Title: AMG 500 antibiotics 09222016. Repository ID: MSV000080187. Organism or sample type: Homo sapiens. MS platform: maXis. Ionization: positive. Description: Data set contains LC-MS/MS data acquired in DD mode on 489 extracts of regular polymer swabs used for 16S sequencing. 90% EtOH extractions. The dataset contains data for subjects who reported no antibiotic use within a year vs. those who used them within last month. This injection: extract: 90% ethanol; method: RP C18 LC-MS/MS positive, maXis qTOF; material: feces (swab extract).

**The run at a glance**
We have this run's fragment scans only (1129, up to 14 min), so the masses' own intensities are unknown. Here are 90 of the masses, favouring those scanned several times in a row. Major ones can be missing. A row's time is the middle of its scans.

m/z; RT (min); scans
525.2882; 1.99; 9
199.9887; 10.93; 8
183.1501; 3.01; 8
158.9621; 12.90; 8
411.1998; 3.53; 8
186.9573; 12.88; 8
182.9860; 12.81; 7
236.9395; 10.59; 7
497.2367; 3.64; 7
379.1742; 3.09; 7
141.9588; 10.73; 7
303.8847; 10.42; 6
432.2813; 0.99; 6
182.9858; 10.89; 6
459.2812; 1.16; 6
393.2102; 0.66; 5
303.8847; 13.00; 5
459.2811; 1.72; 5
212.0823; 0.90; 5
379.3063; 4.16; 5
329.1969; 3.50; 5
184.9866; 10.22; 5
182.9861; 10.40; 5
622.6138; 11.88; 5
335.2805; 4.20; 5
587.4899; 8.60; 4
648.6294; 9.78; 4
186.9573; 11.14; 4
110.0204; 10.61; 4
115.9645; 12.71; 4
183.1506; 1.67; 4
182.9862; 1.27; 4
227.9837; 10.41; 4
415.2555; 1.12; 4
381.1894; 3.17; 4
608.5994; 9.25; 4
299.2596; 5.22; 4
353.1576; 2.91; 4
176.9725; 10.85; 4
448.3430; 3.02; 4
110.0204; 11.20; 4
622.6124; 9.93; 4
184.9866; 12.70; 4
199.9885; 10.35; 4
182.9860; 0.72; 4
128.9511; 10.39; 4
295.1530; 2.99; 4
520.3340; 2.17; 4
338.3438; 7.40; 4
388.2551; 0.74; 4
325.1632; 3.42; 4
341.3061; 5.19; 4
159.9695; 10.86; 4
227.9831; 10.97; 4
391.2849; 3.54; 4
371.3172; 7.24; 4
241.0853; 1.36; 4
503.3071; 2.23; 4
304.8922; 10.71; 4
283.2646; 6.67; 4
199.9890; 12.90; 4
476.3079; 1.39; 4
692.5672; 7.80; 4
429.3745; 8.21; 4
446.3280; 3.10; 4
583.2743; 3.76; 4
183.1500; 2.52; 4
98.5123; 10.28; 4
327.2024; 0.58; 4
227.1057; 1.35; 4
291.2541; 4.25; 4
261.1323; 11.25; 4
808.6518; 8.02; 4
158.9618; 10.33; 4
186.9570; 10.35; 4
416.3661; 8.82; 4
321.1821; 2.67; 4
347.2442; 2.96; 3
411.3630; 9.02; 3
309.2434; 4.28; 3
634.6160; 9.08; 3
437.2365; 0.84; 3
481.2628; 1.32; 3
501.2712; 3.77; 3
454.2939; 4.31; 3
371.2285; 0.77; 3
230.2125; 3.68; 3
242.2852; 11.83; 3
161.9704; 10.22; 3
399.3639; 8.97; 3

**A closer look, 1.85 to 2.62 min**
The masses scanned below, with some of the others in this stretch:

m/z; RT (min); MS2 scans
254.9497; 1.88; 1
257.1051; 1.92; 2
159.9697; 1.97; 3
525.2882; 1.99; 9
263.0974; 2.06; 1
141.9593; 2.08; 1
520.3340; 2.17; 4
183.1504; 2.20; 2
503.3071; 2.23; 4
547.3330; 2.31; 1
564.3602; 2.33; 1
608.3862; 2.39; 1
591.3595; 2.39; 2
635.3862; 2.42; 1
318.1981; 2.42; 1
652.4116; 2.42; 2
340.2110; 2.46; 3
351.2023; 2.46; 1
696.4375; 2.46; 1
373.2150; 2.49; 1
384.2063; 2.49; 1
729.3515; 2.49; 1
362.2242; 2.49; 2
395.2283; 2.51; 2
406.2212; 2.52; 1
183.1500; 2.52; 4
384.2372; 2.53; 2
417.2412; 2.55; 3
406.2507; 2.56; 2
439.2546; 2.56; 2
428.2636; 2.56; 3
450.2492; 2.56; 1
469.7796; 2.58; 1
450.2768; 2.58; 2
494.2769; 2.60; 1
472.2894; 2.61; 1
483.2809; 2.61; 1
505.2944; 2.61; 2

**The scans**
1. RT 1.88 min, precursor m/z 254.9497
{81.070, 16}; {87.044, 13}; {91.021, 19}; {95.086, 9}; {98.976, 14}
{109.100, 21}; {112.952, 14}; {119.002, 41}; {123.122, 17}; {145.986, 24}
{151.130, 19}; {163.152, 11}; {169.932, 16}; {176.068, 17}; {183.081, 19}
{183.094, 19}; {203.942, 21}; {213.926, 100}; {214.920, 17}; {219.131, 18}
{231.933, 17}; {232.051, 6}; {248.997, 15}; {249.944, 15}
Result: No formula scored well. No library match.

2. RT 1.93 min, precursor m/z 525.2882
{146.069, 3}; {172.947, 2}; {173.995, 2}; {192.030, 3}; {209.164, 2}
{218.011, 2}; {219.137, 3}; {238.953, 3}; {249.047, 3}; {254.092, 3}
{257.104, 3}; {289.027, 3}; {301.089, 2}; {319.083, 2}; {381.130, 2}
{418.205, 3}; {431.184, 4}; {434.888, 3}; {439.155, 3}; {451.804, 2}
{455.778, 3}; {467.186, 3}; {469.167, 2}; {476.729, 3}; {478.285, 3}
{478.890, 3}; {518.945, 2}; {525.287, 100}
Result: Ion formula C22H46NaO12+; adduct and structure open. Another ion of the same compound would help confirm this.

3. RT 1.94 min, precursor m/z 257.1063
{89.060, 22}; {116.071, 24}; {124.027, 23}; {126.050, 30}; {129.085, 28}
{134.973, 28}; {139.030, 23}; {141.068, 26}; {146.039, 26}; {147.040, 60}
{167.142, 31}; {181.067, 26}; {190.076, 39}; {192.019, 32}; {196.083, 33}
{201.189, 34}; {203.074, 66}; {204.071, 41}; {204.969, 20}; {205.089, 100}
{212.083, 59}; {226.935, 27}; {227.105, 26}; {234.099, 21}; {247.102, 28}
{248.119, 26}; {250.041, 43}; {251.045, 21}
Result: Losses from the precursor: 3 H2O to 203.074. Low-mass fragments fit 116.071 C5H10NO2+, 89.060 C4H9O2+. No formula scored well. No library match.

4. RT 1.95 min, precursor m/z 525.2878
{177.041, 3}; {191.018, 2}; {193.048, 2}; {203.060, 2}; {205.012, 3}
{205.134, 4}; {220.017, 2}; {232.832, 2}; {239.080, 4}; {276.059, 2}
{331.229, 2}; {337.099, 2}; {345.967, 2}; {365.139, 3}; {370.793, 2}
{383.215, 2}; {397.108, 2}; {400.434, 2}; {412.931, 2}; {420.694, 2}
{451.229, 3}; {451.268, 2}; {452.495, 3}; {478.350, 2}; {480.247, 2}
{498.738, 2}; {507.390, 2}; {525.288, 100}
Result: Best ion formula, uncertain: C22H46NaO12+. Another ion of the same compound would help confirm this.

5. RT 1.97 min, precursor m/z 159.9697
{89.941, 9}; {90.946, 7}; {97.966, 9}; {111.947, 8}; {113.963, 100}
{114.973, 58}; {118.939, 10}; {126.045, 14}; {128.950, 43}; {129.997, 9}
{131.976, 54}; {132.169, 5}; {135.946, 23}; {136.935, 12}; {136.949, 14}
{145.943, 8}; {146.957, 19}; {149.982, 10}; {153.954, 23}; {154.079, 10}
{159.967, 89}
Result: Reads as inorganic or metal-containing ion. (p = 0.80)

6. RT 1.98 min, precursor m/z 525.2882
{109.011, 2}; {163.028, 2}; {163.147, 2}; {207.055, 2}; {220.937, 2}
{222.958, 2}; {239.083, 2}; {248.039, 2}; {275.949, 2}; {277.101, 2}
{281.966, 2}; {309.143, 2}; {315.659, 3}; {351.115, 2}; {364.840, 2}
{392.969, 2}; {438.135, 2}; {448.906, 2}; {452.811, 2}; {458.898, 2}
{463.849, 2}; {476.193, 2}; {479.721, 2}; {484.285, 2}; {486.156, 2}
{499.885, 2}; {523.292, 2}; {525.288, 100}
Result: Ion formula C22H46NaO12+; adduct and structure open. Another ion of the same compound would help confirm this.

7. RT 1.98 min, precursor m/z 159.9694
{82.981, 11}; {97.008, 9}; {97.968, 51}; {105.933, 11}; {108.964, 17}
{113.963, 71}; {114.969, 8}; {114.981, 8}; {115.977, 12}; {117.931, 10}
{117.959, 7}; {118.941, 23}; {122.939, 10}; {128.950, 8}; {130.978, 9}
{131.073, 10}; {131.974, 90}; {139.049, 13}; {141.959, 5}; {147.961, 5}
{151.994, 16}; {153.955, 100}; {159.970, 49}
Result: Reads as inorganic or metal-containing ion. (p = 0.80)

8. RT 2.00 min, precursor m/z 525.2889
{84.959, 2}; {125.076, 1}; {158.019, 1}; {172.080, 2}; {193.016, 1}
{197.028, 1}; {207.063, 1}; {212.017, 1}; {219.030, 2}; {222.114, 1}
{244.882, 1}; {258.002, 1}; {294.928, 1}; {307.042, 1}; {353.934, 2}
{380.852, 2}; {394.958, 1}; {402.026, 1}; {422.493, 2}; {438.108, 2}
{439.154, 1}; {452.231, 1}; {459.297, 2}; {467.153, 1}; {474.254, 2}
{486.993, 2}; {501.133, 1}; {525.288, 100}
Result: Best ion formula, uncertain: C22H46NaO12+. Another ion of the same compound would help confirm this.

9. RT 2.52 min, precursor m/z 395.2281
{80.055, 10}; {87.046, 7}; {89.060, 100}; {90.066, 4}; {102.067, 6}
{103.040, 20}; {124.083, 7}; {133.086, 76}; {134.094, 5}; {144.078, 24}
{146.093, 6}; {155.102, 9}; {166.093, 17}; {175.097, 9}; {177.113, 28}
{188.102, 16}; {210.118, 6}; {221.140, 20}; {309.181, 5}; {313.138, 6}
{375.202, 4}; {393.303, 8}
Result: Best ion formula, uncertain: C18H35O9+. A better scan would help confirm this. (p = 0.72).
Peak assignments: 221.140: C10H21O5+; 177.113: C8H17O4+; 175.097: C8H15O4+; 133.086: C6H13O3+; 103.040: C4H7O3+; 89.060: C4H9O2+

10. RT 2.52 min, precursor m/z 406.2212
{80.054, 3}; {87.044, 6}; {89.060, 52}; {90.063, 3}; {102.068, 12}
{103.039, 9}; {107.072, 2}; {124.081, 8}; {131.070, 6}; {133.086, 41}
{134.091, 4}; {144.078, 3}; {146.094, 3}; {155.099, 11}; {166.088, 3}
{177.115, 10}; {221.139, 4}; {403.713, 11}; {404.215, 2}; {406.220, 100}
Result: Best ion formula, uncertain: C20H33NNaO6+. Another ion of the same compound would help confirm this. (p = 0.73).
Peak assignments: 221.139: C10H21O5+; 177.115: C11H15NO+•; 146.094: C8H13NNa+; 144.078: C8H11NNa+; 133.086: C6H13O3+; 131.070: C6H11O3+; 103.039: C4H7O3+; 89.060: C4H9O2+; 87.044: C4H7O2+

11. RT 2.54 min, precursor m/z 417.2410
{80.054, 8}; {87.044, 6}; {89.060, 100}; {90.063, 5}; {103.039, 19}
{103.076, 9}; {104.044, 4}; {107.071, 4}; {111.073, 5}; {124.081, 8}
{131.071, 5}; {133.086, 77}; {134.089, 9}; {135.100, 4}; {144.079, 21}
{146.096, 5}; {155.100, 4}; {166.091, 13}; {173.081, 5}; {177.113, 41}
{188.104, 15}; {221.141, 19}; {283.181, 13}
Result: Likely magnesium adduct ion: MgC13H37N4O9+. (p = 0.59)

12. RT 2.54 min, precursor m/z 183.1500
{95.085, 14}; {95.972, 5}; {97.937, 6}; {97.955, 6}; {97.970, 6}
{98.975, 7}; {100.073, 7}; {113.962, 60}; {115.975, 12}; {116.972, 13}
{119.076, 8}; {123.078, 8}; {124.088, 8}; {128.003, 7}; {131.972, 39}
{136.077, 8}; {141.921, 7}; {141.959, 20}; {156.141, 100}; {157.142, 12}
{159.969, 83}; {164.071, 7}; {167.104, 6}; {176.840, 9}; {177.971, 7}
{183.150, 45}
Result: Ion formula C10H19N2O+; adduct and structure open. A better scan would help confirm this. Some main peaks are unassigned, so the spectrum may be mixed.

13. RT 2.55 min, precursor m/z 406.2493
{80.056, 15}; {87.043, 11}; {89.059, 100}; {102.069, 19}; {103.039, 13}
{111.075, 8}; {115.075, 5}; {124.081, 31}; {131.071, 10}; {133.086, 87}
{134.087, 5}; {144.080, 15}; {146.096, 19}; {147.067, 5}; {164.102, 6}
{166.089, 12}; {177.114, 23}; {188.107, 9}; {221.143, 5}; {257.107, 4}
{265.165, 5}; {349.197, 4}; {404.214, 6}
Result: Low-mass fragments fit 103.039 C4H7O3+, 89.059 C4H9O2+. No formula scored well. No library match.

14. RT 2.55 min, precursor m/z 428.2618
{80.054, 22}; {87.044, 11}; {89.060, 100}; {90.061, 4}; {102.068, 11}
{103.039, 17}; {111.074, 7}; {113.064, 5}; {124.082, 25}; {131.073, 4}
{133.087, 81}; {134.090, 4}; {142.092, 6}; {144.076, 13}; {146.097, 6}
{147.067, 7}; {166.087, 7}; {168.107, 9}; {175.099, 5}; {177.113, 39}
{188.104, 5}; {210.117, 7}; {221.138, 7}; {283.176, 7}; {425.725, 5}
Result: Low-mass fragments fit 146.097 C10H12N+, 133.087 C6H13O3+, 103.039 C4H7O3+, 89.060 C4H9O2+, 87.044 C4H7O2+. No formula scored well. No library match.

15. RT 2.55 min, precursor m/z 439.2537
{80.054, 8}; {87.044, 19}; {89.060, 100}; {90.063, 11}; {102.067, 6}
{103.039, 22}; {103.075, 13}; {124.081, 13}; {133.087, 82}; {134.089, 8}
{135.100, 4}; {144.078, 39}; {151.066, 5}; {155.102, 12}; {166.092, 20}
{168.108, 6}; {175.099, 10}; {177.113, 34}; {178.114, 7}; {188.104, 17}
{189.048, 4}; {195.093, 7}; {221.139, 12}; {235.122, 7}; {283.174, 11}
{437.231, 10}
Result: Low-mass fragments fit 133.087 C6H13O3+, 103.039 C4H7O3+, 89.060 C4H9O2+, 87.044 C4H7O2+. No formula scored well. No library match.

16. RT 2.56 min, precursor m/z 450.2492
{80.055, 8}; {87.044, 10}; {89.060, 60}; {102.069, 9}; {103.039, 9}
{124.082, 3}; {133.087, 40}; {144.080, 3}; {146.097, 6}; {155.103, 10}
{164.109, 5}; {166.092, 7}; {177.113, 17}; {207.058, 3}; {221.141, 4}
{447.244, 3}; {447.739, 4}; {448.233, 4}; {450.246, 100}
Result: Low-mass fragments fit 146.097 C10H12N+, 103.039 C4H7O3+, 89.060 C4H9O2+, 87.044 C4H7O2+. No formula scored well. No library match.

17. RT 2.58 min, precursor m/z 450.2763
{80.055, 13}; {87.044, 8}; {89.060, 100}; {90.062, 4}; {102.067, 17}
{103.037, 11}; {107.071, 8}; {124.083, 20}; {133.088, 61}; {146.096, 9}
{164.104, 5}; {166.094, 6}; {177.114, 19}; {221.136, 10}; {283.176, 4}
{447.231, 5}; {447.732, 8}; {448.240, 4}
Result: Low-mass fragments fit 107.071 C4H11O3+, 89.060 C4H9O2+, 87.044 C4H7O2+. No formula scored well. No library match.

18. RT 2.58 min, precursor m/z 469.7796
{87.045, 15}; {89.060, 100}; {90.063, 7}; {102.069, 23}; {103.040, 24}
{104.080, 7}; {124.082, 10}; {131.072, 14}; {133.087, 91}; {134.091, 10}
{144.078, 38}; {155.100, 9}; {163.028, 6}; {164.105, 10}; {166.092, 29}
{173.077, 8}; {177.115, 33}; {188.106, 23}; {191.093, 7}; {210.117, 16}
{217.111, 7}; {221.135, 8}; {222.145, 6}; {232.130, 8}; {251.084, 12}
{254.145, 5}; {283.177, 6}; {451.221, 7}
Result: Low-mass fragments fit 133.087 C6H13O3+, 103.040 C4H7O3+, 89.060 C4H9O2+, 87.045 C4H7O2+. No formula scored well. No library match.

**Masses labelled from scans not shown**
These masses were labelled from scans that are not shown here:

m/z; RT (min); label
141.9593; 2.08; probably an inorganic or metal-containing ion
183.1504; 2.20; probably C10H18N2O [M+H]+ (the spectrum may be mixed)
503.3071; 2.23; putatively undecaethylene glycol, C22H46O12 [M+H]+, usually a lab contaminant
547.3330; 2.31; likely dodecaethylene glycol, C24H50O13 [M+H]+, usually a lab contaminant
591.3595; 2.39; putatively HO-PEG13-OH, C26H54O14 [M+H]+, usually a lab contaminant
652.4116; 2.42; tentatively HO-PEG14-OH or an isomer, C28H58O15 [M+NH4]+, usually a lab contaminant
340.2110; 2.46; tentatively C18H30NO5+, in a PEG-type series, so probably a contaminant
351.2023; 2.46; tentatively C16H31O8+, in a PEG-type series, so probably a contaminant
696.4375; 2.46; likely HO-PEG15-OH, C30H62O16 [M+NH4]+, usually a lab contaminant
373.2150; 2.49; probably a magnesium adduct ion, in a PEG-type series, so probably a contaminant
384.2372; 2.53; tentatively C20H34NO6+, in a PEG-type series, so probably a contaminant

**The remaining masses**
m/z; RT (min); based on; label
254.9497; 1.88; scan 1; unlabelled
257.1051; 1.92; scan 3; unlabelled
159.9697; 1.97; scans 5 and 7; probably an inorganic or metal-containing ion
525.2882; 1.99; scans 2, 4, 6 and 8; probably C22H46NaO12+
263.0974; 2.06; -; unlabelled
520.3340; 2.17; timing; probably [M+NH4]+ of the molecule that gives 503.3071 (putatively undecaethylene glycol), usually a lab contaminant
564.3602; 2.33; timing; probably [M+NH4]+ of the molecule that gives 547.3330 (likely dodecaethylene glycol), usually a lab contaminant
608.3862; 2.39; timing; probably [M+NH4]+ of the molecule that gives 591.3595 (putatively HO-PEG13-OH), usually a lab contaminant
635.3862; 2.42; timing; probably [M+H]+ of the molecule that gives 652.4116 (tentatively HO-PEG14-OH or an isomer), usually a lab contaminant
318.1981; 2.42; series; likely an ethoxylated polymer, in a series with steps of C2H4O
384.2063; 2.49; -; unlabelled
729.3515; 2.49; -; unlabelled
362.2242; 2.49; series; likely an ethoxylated polymer, in a series with steps of C2H4O
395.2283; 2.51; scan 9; tentatively C18H35O9+, in a PEG-type series, so probably a contaminant
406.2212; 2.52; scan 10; tentatively C20H33NNaO6+
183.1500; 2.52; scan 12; probably C10H19N2O+ (the spectrum may be mixed)
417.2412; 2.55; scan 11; probably a magnesium adduct ion, in a PEG-type series, so probably a contaminant
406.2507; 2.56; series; likely an ethoxylated polymer, in a series with steps of C2H4O
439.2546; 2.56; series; likely an ethoxylated polymer, in a series with steps of C2H4O
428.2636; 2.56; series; likely an ethoxylated polymer, in a series with steps of C2H4O
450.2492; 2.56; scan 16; unlabelled
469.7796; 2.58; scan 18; unlabelled
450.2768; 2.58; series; likely an ethoxylated polymer, in a series with steps of C2H4O
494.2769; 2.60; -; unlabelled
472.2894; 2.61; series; likely an ethoxylated polymer, in a series with steps of C2H4O
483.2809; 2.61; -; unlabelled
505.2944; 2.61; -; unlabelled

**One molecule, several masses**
- At 2.23 min, 2 masses probably come from one molecule, putatively undecaethylene glycol (C22H46O12), usually a lab contaminant: 503.3071 [M+H]+ and 520.3340 [M+NH4]+.
- At 2.31 min, 2 masses probably come from one molecule, likely dodecaethylene glycol (C24H50O13), usually a lab contaminant: 547.3330 [M+H]+ and 564.3602 [M+NH4]+.
- At 2.39 min, 2 masses probably come from one molecule, putatively HO-PEG13-OH (C26H54O14), usually a lab contaminant: 591.3595 [M+H]+ and 608.3862 [M+NH4]+.
- At 2.42 min, 2 masses probably come from one molecule, tentatively HO-PEG14-OH or an isomer (C28H58O15), usually a lab contaminant: 652.4116 [M+NH4]+ and 635.3862 [M+H]+.